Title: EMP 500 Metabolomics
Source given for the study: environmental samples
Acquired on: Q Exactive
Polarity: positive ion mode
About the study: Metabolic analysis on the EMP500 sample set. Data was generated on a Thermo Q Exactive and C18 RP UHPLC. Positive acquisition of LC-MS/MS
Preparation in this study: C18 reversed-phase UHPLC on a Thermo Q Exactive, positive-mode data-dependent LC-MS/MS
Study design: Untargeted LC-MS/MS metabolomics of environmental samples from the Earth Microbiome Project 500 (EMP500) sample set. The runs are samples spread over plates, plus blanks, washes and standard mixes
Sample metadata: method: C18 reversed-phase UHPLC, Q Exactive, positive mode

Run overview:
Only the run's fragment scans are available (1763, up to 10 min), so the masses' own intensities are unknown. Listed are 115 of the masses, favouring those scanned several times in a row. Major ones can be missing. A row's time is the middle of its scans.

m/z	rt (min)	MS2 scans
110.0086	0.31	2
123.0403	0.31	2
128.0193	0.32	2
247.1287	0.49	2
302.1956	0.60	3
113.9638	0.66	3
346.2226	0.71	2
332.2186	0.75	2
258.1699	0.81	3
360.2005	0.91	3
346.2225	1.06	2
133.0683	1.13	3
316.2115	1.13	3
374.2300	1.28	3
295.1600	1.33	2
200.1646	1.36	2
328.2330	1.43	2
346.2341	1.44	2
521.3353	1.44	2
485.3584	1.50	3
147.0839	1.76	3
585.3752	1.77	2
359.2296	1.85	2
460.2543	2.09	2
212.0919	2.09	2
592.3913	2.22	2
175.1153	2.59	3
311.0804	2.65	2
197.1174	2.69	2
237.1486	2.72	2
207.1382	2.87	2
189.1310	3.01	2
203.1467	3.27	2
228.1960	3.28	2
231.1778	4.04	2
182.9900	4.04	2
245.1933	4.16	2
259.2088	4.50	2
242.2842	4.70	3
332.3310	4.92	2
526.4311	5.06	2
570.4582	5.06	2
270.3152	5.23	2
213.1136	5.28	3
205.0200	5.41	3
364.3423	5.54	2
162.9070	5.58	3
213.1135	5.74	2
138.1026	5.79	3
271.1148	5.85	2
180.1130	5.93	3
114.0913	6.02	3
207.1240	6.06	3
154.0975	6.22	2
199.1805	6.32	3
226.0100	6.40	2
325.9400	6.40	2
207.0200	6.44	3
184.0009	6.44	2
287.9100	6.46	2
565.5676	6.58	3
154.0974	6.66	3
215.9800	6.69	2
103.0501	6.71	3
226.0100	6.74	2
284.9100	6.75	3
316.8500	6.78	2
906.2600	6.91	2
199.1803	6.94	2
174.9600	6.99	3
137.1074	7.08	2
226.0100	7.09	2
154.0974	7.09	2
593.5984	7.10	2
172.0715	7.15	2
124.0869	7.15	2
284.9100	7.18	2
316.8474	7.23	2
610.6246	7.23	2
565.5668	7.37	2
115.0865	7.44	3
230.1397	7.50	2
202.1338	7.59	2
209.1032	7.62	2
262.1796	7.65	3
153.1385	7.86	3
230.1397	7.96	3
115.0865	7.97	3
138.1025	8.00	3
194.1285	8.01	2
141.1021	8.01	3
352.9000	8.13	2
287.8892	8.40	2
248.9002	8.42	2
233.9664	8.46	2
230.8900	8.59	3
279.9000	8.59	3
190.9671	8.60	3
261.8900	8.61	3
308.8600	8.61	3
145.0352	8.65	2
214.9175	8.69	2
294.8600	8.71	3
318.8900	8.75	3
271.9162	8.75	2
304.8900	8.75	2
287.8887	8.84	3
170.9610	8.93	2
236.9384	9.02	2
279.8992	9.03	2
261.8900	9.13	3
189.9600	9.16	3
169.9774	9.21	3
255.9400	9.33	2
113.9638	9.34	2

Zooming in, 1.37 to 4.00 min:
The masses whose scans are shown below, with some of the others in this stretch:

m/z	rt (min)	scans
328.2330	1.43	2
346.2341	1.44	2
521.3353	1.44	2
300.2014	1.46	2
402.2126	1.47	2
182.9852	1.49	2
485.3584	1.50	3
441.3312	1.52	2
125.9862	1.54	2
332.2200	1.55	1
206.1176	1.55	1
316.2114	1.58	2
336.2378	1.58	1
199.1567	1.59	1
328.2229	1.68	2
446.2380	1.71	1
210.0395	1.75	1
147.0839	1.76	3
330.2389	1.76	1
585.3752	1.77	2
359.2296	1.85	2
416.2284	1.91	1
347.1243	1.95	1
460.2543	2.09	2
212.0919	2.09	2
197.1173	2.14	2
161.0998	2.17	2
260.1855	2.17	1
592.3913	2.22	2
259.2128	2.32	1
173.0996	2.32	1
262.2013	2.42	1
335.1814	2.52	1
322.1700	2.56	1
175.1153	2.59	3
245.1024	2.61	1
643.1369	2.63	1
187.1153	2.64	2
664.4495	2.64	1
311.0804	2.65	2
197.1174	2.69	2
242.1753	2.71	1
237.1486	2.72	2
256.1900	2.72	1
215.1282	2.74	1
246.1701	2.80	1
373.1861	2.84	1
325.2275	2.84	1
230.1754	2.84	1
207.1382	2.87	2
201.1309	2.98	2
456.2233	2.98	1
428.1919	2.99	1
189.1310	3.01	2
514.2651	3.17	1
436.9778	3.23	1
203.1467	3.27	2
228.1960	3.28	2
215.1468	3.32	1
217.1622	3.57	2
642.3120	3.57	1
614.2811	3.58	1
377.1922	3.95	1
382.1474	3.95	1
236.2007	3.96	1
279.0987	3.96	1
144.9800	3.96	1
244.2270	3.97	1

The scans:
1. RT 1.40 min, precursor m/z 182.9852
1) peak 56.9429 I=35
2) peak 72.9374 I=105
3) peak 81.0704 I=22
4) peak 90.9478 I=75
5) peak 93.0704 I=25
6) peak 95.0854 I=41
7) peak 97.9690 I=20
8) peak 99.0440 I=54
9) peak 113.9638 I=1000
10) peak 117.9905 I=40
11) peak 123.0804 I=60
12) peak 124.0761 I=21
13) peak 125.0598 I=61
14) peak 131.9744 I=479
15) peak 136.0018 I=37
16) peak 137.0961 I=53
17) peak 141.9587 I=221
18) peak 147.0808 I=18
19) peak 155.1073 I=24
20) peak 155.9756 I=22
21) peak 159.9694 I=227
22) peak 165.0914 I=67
Reads as inorganic or metal-containing ion.

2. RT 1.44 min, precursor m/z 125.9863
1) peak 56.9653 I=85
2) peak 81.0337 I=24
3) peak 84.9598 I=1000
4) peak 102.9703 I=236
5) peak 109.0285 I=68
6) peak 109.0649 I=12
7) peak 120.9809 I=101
Likely calcium adduct ion: CaC3H4NO2+.

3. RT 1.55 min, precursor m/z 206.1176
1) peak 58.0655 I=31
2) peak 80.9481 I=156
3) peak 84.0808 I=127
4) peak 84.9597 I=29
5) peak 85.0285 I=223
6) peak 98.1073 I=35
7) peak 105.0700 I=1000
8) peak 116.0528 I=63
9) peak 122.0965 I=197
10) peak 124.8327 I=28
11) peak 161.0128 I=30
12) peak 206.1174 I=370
Ion C12H16NO2+, likely [M+H]+ of C12H15NO2; structure open.
Fragment ions:
  84.0808 = C5H10N+
  85.0285 = C4H5O2+
  105.0700 = C8H9+
  122.0965 = C8H12N+ (C4H4O2 lost)
  206.1174 = precursor
Ranked candidates for C12H15NO2 [M+H]+:
  4-oxo-N-(2-phenylethyl)butanamide, O=CCCC(=O)NCCc1ccccc1 (47%)
  not listed (53%)

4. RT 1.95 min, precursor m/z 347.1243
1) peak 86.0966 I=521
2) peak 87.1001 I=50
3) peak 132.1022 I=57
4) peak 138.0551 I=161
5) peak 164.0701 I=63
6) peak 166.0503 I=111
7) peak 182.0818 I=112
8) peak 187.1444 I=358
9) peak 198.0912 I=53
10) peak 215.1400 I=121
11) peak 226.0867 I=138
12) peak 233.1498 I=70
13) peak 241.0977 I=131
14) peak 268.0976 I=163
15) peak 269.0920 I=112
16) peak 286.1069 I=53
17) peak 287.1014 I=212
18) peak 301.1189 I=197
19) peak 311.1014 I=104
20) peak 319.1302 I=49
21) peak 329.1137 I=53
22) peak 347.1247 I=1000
Tentative composition C17H19N2O6+.
Fragment ions:
  86.0966 = C5H12N+
  138.0551 = C7H8NO2+
  164.0701 = C9H10NO2+
  166.0503 = C8H8NO3+
  182.0818 = C9H12NO3+
  198.0912 = C13H12NO+
  226.0867 = C14H12NO2+
  241.0977 = C14H13N2O2+
  268.0976 = C16H14NO3+ (CH5NO3 lost)
  269.0920 = C15H13N2O3+ (C2H6O3 lost)
  286.1069 = C16H16NO4+ (CH3NO2 lost)
  287.1014 = C15H15N2O4+ (C2H4O2 lost)
  301.1189 = C16H17N2O4+ (CH2O2 lost)
  311.1014 = C17H15N2O4+ (2 H2O lost)
  319.1302 = C16H19N2O5+ (CO lost)
  329.1137 = C17H17N2O5+ (H2O lost)
  347.1247 = precursor

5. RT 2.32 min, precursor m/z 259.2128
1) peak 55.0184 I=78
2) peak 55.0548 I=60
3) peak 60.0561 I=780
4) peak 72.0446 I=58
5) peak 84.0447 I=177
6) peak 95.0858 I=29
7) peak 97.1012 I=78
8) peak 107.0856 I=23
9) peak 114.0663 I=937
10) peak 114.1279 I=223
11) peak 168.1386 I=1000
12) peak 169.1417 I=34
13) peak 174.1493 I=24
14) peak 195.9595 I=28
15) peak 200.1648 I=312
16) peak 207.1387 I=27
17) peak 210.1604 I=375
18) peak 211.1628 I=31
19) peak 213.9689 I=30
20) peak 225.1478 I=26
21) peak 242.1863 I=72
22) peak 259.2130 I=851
Ion C12H27N4O2+, likely [M+H]+ of C12H26N4O2; structure open. Class: Carboxylic acids and derivatives.
Fragment ions:
  55.0184 = C3H3O+
  55.0548 = C4H7+
  72.0446 = C3H6NO+
  84.0447 = C4H6NO+
  97.1012 = C7H13+
  114.0663 = C4H8N3O+
  114.1279 = C7H16N+
  168.1386 = C10H18NO+ (C2H9N3O lost)
  200.1648 = C11H22NO2+ (CH5N3 lost)
  210.1604 = C11H20N3O+
  242.1863 = C12H24N3O2+ (NH3 lost)
  259.2130 = precursor

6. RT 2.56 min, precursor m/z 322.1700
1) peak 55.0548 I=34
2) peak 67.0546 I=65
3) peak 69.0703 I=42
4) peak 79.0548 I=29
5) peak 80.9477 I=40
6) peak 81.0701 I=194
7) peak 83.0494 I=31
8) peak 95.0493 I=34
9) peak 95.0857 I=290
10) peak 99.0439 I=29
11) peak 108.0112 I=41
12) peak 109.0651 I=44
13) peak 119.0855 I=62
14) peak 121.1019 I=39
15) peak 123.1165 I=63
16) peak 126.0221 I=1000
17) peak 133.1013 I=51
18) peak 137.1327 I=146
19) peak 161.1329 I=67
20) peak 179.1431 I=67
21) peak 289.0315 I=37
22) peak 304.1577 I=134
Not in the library, but it fragments like FA 13:1 amide of taurine offset by +1.9793 = +O -CH2. That gives C14H27NO5S ([M+H]+). The link is tentative.
Fragment ions:
  55.0548 = C4H7+
  67.0546 = C5H7+
  69.0703 = C5H9+
  79.0548 = C6H7+
  81.0701 = C6H9+
  83.0494 = C5H7O+
  95.0493 = C6H7O+
  95.0857 = C7H11+
  99.0439 = C5H7O2+
  108.0112 = C2H6NO2S+
  109.0651 = C7H9O+
  121.1019 = C9H13+
  126.0221 = C2H8NO3S+
  179.1431 = C12H19O+

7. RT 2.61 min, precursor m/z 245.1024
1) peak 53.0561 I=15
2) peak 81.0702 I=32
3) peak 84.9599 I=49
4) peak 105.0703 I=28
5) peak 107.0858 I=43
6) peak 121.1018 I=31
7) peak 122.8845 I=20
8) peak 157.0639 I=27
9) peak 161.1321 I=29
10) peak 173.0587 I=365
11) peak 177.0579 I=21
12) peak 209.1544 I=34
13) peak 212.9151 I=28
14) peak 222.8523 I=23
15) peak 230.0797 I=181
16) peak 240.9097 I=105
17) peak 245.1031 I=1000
Small ions: 107.0858 C8H11+, 105.0703 C8H9+, 81.0702 C6H9+. Ranked ion formulas (unconfirmed): C12H13N4O2+, score 0.15.

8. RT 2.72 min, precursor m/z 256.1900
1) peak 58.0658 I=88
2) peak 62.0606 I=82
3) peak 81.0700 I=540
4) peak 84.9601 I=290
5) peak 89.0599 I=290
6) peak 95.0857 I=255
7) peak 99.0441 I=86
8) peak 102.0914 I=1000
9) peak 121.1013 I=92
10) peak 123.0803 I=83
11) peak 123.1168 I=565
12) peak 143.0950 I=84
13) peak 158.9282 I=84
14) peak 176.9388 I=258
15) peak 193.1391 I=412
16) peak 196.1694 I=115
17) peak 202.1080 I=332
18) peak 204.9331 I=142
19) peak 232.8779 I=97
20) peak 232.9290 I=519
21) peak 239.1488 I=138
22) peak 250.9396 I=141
Composition C14H26NO3+; not identified further.
Fragment ions:
  81.0700 = C6H9+
  95.0857 = C7H11+
  99.0441 = C5H7O2+
  121.1013 = C9H13+
  123.0803 = C8H11O+
  123.1168 = C9H15+
  196.1694 = C12H22NO+ (C2H4O2 lost)

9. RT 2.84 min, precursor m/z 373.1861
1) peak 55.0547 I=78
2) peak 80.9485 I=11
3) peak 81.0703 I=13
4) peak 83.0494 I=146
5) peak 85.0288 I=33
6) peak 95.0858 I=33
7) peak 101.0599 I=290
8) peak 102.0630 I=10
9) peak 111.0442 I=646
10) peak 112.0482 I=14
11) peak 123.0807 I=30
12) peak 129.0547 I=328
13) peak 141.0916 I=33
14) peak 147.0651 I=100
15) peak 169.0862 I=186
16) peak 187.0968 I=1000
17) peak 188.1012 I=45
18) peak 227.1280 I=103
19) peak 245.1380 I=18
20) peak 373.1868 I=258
Composition C18H29O8+; not identified further.
Fragment ions:
  55.0547 = C4H7+
  83.0494 = C5H7O+
  101.0599 = C5H9O2+
  111.0442 = C6H7O2+
  129.0547 = C6H9O3+
  147.0651 = C6H11O4+
  169.0862 = C9H13O3+
  187.0968 = C9H15O4+
  227.1280 = C12H19O4+
  373.1868 = precursor

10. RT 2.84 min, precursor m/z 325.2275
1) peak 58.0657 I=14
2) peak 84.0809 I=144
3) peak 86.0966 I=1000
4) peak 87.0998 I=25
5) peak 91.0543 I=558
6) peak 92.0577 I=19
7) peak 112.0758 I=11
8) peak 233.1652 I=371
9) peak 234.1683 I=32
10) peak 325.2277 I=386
[M]+, C21H29N2O, CC[N+](CC)(CC(=O)Nc1c(C)cccc1C)Cc1ccccc1, Denatonium [level 2].
Fragment ions:
  58.0657 = C3H8N+
  84.0809 = C5H10N+
  86.0966 = C5H12N+
  91.0543 = C7H7+ benzyl/tropylium
  112.0758 = C6H10NO+
  233.1652 = C14H21N2O+ (C7H8 lost)
  325.2277 = precursor

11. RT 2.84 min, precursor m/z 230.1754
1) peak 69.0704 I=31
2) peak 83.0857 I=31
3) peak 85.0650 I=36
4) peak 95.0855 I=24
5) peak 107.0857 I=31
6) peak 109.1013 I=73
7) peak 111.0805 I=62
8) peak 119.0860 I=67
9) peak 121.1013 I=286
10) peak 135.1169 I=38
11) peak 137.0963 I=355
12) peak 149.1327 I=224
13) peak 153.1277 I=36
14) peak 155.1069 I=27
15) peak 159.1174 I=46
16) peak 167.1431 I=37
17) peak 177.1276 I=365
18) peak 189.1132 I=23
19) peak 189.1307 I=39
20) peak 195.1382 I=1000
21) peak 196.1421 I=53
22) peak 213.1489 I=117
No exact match. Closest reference: 2-((1S)-1-Hydroxypentyl)-4-methoxy-2,3-dihydropyran-6-one, CCCCC(O)C1CC(OC)=CC(=O)O1 ([M+NH4]+ 232.1543), shifted by -1.9793 (+CH2 -O). Likely C12H20O3, observed as [M+NH4]+. The formula is firmer than the structure.
Fragment ions:
  69.0704 = C5H9+
  83.0857 = C6H11+
  85.0650 = C5H9O+
  95.0855 = C7H11+
  107.0857 = C8H11+
  109.1013 = C8H13+
  111.0805 = C7H11O+
  119.0860 = C9H11+
  121.1013 = C9H13+
  135.1169 = C10H15+
  137.0963 = C9H13O+
  149.1327 = C11H17+
  153.1277 = C10H17O+ (C2H7NO2 lost)
  155.1069 = C9H15O2+ (C3H9NO lost)
  167.1431 = C11H19O+ (CH5NO2 lost)
  177.1276 = C12H17O+ (2 H2O + NH3 lost)
  195.1382 = C12H19O2+ (H2O + NH3 lost)
  213.1489 = C12H21O3+ (NH3 lost)

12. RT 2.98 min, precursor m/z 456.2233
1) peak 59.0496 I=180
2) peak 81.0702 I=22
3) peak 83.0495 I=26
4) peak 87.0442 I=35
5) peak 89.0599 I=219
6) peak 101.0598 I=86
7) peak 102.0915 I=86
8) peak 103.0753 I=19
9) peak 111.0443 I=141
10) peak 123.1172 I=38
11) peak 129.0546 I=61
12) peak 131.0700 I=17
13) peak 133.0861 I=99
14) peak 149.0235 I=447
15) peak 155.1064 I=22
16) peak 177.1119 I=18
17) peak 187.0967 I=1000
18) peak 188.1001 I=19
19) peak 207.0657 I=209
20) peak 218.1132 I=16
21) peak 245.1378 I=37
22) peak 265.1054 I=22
Ranked ion formulas (unconfirmed): C22H34NO9+, score 0.75. If C22H34NO9+: peaks explained: 207.0657 C11H11O4+, 187.0967 C9H15O4+, 149.0235 C8H5O3+, 133.0861 C6H13O3+, 129.0546 C6H9O3+, 111.0443 C6H7O2+, 101.0598 C5H9O2+, 89.0599 C4H9O2+, 59.0496 C3H7O+.

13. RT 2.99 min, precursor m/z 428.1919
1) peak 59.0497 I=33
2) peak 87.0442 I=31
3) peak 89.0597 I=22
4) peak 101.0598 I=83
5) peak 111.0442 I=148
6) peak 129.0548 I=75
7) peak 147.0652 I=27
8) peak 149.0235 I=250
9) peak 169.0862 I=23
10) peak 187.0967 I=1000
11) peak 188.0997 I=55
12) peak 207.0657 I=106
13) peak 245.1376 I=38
Ranked ion formulas (unconfirmed): C20H30NO9+, score 0.85. If right, neutral C20H26O9, [M+NH4]+. If C20H30NO9+: assigned ions: 207.0657 C11H11O4+, 187.0967 C9H15O4+, 149.0235 C8H5O3+, 129.0548 C6H9O3+, 111.0442 C6H7O2+, 101.0598 C5H9O2+.

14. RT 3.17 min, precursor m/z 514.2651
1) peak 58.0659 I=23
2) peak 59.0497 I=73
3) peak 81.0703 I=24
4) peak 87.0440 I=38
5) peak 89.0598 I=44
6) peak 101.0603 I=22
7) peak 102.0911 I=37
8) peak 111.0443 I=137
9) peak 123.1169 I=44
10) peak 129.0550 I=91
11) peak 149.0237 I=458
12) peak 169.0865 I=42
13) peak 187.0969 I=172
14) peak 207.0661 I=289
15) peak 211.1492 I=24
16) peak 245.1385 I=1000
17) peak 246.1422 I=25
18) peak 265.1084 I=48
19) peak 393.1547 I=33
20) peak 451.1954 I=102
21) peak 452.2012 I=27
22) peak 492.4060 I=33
Ranked ion formulas (unconfirmed): C25H40NO10+, score 0.71. If right, neutral C25H36O10, [M+NH4]+. If C25H40NO10+: fragment formulas: 451.1954 C23H31O9+, 265.1084 C14H17O5+, 245.1385 C12H21O5+, 207.0661 C11H11O4+, 187.0969 C9H15O4+, 169.0865 C9H13O3+, 149.0237 C8H5O3+, 129.0550 C6H9O3+, 123.1169 C9H15+, 111.0443 C6H7O2+, 89.0598 C4H9O2+, 59.0497 C3H7O+.

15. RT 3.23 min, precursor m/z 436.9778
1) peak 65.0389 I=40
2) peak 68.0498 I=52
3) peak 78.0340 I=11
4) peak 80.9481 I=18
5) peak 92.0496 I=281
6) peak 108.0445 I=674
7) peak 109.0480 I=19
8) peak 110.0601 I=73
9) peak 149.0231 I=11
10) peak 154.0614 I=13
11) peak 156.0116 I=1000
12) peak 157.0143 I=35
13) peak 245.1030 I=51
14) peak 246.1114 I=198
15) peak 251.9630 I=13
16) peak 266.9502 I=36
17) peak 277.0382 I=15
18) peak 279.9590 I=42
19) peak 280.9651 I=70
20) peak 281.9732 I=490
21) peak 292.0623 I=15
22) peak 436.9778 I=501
Small ions: 92.0496 C6H6N+, 68.0498 C4H6N+.

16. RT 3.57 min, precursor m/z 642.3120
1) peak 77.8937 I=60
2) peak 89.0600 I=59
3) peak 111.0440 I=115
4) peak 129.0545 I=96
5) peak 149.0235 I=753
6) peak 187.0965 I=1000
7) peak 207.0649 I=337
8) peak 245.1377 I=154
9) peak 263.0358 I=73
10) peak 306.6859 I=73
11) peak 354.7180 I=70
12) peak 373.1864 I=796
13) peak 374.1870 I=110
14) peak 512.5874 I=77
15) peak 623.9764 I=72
Small ions: 89.0600 C4H9O2+. Ranked ion formulas (unconfirmed): C31H48NO13+, score 0.44.

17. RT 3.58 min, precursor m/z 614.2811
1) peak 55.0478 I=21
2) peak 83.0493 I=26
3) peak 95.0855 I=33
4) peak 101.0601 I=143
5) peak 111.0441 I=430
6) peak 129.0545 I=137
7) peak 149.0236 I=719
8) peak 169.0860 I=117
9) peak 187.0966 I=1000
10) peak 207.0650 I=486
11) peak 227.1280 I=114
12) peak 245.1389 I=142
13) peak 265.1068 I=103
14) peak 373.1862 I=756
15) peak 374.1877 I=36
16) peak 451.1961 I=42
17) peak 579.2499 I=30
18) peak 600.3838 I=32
Ranked ion formulas (unconfirmed): C29H44NO13+, score 0.71. If right, neutral C29H40O13, [M+NH4]+. If C29H44NO13+: fragment formulas: 451.1961 C23H31O9+, 373.1862 C18H29O8+, 265.1068 C14H17O5+, 245.1389 C12H21O5+, 227.1280 C12H19O4+, 207.0650 C11H11O4+, 187.0966 C9H15O4+, 169.0860 C9H13O3+, 149.0236 C8H5O3+, 129.0545 C6H9O3+, 111.0441 C6H7O2+, 101.0601 C5H9O2+.

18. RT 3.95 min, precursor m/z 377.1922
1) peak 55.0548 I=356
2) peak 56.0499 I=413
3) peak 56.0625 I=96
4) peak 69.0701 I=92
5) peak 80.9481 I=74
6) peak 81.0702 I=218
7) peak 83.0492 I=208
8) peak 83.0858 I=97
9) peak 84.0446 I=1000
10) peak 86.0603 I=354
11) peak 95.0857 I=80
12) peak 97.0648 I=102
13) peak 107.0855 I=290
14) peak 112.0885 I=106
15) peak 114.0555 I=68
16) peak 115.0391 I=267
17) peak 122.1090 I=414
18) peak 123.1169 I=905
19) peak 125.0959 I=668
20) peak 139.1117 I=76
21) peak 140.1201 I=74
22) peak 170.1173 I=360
Tentative composition C19H30NaO6+. A better scan would help confirm this.
Fragment ions:
  55.0548 = C4H7+
  69.0701 = C5H9+
  81.0702 = C6H9+
  83.0492 = C5H7O+
  83.0858 = C6H11+
  95.0857 = C7H11+
  97.0648 = C6H9O+
  107.0855 = C8H11+
  115.0391 = C5H7O3+
  123.1169 = C9H15+
  125.0959 = C8H13O+
  139.1117 = C9H15O+

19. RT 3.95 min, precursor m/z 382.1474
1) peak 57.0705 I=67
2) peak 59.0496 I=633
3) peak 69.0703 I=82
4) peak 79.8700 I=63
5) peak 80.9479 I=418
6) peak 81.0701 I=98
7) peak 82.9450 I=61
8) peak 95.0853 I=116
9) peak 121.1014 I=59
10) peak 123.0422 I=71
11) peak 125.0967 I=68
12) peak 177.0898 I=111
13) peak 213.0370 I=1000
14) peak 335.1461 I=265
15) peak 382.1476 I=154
Small ions: 125.0967 C8H13O+, 121.1014 C9H13+, 95.0853 C7H11+, 81.0701 C6H9+, 69.0703 C5H9+, 59.0496 C3H7O+, 57.0705 C4H9+.

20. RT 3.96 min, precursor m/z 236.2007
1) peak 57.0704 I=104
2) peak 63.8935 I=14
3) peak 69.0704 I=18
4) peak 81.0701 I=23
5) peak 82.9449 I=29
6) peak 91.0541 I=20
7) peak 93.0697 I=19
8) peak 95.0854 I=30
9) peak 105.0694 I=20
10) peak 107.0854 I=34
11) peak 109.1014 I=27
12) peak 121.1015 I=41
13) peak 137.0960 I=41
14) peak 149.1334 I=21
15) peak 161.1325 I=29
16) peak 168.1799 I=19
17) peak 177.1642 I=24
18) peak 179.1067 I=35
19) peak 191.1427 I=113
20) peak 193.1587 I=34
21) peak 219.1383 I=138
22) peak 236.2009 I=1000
Tentative composition C15H26NO+.
Fragment ions:
  57.0704 = C4H9+
  69.0704 = C5H9+
  81.0701 = C6H9+
  91.0541 = C7H7+
  93.0697 = C7H9+
  95.0854 = C7H11+
  105.0694 = C8H9+
  107.0854 = C8H11+
  109.1014 = C8H13+
  121.1015 = C9H13+
  137.0960 = C9H13O+ (C6H13N lost)
  149.1334 = C11H17+ (C4H9NO lost)
  161.1325 = C12H17+ (C3H9NO lost)
  177.1642 = C13H21+ (C2H5NO lost)
  191.1427 = C13H19O+ (C2H7N lost)
  193.1587 = C13H21O+ (C2H5N lost)
  236.2009 = precursor

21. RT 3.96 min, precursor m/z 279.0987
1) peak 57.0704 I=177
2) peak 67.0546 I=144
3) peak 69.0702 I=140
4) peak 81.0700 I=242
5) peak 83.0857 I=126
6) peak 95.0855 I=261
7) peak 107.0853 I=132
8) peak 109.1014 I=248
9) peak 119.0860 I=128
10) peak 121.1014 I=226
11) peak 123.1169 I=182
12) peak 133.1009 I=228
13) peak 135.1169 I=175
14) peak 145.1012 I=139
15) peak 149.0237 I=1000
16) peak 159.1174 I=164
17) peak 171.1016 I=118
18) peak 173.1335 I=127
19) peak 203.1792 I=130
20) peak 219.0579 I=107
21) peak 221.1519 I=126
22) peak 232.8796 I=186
Small ions: 159.1174 C12H15+, 145.1012 C11H13+, 135.1169 C10H15+, 133.1009 C10H13+, 123.1169 C9H15+, 121.1014 C9H13+, 119.0860 C9H11+, 109.1014 C8H13+, 107.0853 C8H11+, 95.0855 C7H11+, 83.0857 C6H11+, 81.0700 C6H9+, 69.0702 C5H9+, 67.0546 C5H7+, 57.0704 C4H9+. Ranked ion formulas (unconfirmed): C11H20O6P+, score 0.34; C13H15N2O5+, score 0.12.

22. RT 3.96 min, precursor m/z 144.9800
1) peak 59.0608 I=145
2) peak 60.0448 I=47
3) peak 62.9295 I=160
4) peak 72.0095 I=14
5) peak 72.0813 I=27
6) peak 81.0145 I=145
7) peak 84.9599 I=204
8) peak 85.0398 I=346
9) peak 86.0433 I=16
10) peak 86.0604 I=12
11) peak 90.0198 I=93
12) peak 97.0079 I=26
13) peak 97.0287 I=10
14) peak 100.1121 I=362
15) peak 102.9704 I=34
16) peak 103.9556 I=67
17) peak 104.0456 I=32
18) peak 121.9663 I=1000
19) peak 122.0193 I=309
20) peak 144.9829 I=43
Mass differences fit C2H4O2 to 84.9599.

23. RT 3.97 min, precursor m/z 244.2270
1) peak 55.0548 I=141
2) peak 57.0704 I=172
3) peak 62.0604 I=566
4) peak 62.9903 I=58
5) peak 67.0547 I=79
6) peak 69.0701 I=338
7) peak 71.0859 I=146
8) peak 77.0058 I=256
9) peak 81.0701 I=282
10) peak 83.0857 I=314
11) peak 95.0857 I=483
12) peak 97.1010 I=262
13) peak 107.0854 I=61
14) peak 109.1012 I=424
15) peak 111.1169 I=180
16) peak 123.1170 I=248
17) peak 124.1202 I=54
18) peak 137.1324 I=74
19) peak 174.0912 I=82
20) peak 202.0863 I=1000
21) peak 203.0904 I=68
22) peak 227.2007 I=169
NAE 12:0, C14H29NO2, [M+H]+; N-acylethanolamine by its class-specific fragments. Branching and the place of the chain on the backbone are not determined.
Fragment ions:
  55.0548 = C4H7+
  57.0704 = C4H9+
  62.0604 = C2H8NO+
  67.0547 = C5H7+
  69.0701 = C5H9+
  71.0859 = C5H11+
  81.0701 = C6H9+
  83.0857 = C6H11+
  95.0857 = C7H11+
  97.1010 = C7H13+
  107.0854 = C8H11+
  109.1012 = C8H13+
  111.1169 = C8H15+
  123.1170 = C9H15+
  227.2007 = C14H27O2+ (NH3 lost)

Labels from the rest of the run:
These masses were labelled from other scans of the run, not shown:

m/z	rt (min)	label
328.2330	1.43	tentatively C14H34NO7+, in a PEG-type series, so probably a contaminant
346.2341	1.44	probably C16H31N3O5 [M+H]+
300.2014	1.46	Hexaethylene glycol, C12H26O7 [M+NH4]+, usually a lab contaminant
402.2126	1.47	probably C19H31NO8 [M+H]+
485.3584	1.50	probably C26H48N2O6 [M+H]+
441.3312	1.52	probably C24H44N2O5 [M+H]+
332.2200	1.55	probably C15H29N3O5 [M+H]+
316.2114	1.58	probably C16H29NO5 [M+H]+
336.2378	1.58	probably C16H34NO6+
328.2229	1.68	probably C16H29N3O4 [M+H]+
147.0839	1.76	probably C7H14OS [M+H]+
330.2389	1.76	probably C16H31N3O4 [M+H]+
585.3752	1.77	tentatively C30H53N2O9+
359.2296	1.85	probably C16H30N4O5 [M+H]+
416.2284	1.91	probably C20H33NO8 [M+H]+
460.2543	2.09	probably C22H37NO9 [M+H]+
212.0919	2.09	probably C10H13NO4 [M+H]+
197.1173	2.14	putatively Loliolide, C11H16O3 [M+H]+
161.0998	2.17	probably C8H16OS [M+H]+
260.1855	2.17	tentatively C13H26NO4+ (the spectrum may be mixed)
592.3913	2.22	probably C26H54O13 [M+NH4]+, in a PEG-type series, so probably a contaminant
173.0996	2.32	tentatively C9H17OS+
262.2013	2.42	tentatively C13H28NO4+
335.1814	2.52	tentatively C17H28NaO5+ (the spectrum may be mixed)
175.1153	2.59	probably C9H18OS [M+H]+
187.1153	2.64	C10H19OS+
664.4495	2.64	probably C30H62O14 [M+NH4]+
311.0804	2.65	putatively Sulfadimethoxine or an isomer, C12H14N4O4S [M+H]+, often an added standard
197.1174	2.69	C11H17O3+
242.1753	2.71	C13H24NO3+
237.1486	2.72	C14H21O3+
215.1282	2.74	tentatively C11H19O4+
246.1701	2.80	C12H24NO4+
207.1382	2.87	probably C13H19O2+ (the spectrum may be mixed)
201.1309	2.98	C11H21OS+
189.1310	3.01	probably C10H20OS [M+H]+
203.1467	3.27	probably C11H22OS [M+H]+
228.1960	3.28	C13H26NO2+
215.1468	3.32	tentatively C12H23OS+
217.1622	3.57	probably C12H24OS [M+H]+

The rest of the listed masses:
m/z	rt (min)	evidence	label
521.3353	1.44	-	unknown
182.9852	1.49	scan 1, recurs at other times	probably an inorganic or metal-containing ion (perhaps background, or a peak's tail)
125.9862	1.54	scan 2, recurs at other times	probably a calcium adduct ion (perhaps background, or a peak's tail)
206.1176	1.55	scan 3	probably C12H15NO2 [M+H]+
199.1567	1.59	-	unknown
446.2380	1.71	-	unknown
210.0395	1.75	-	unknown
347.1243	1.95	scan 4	tentatively C17H19N2O6+
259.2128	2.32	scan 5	probably C12H26N4O2 [M+H]+
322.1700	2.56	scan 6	probably C14H27NO5S [M+H]+
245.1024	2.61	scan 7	unknown
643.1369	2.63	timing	probably [2M+Na]+ of the molecule that gives 311.0804 (putatively Sulfadimethoxine or an isomer), often an added standard
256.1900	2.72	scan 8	C14H26NO3+
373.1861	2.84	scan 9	C18H29O8+
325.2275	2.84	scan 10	putatively Denatonium, C21H29N2O [M]+, usually a lab contaminant
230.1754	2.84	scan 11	probably C12H20O3 [M+NH4]+
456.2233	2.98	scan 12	unknown
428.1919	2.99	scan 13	unknown
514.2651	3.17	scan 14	unknown
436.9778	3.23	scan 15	unknown
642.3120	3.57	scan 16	unknown
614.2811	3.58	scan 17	unknown
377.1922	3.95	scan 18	tentatively C19H30NaO6+
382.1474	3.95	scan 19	unknown
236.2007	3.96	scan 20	tentatively C15H26NO+
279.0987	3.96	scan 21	unknown
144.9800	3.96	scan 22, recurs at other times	unknown (perhaps background, or a peak's tail)
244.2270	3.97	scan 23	NAE 12:0, C14H29NO2 [M+H]+

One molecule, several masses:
- At 2.65 min, 2 masses probably come from one molecule, putatively Sulfadimethoxine or an isomer (C12H14N4O4S), often an added standard: 311.0804 [M+H]+ and 643.1369 [2M+Na]+.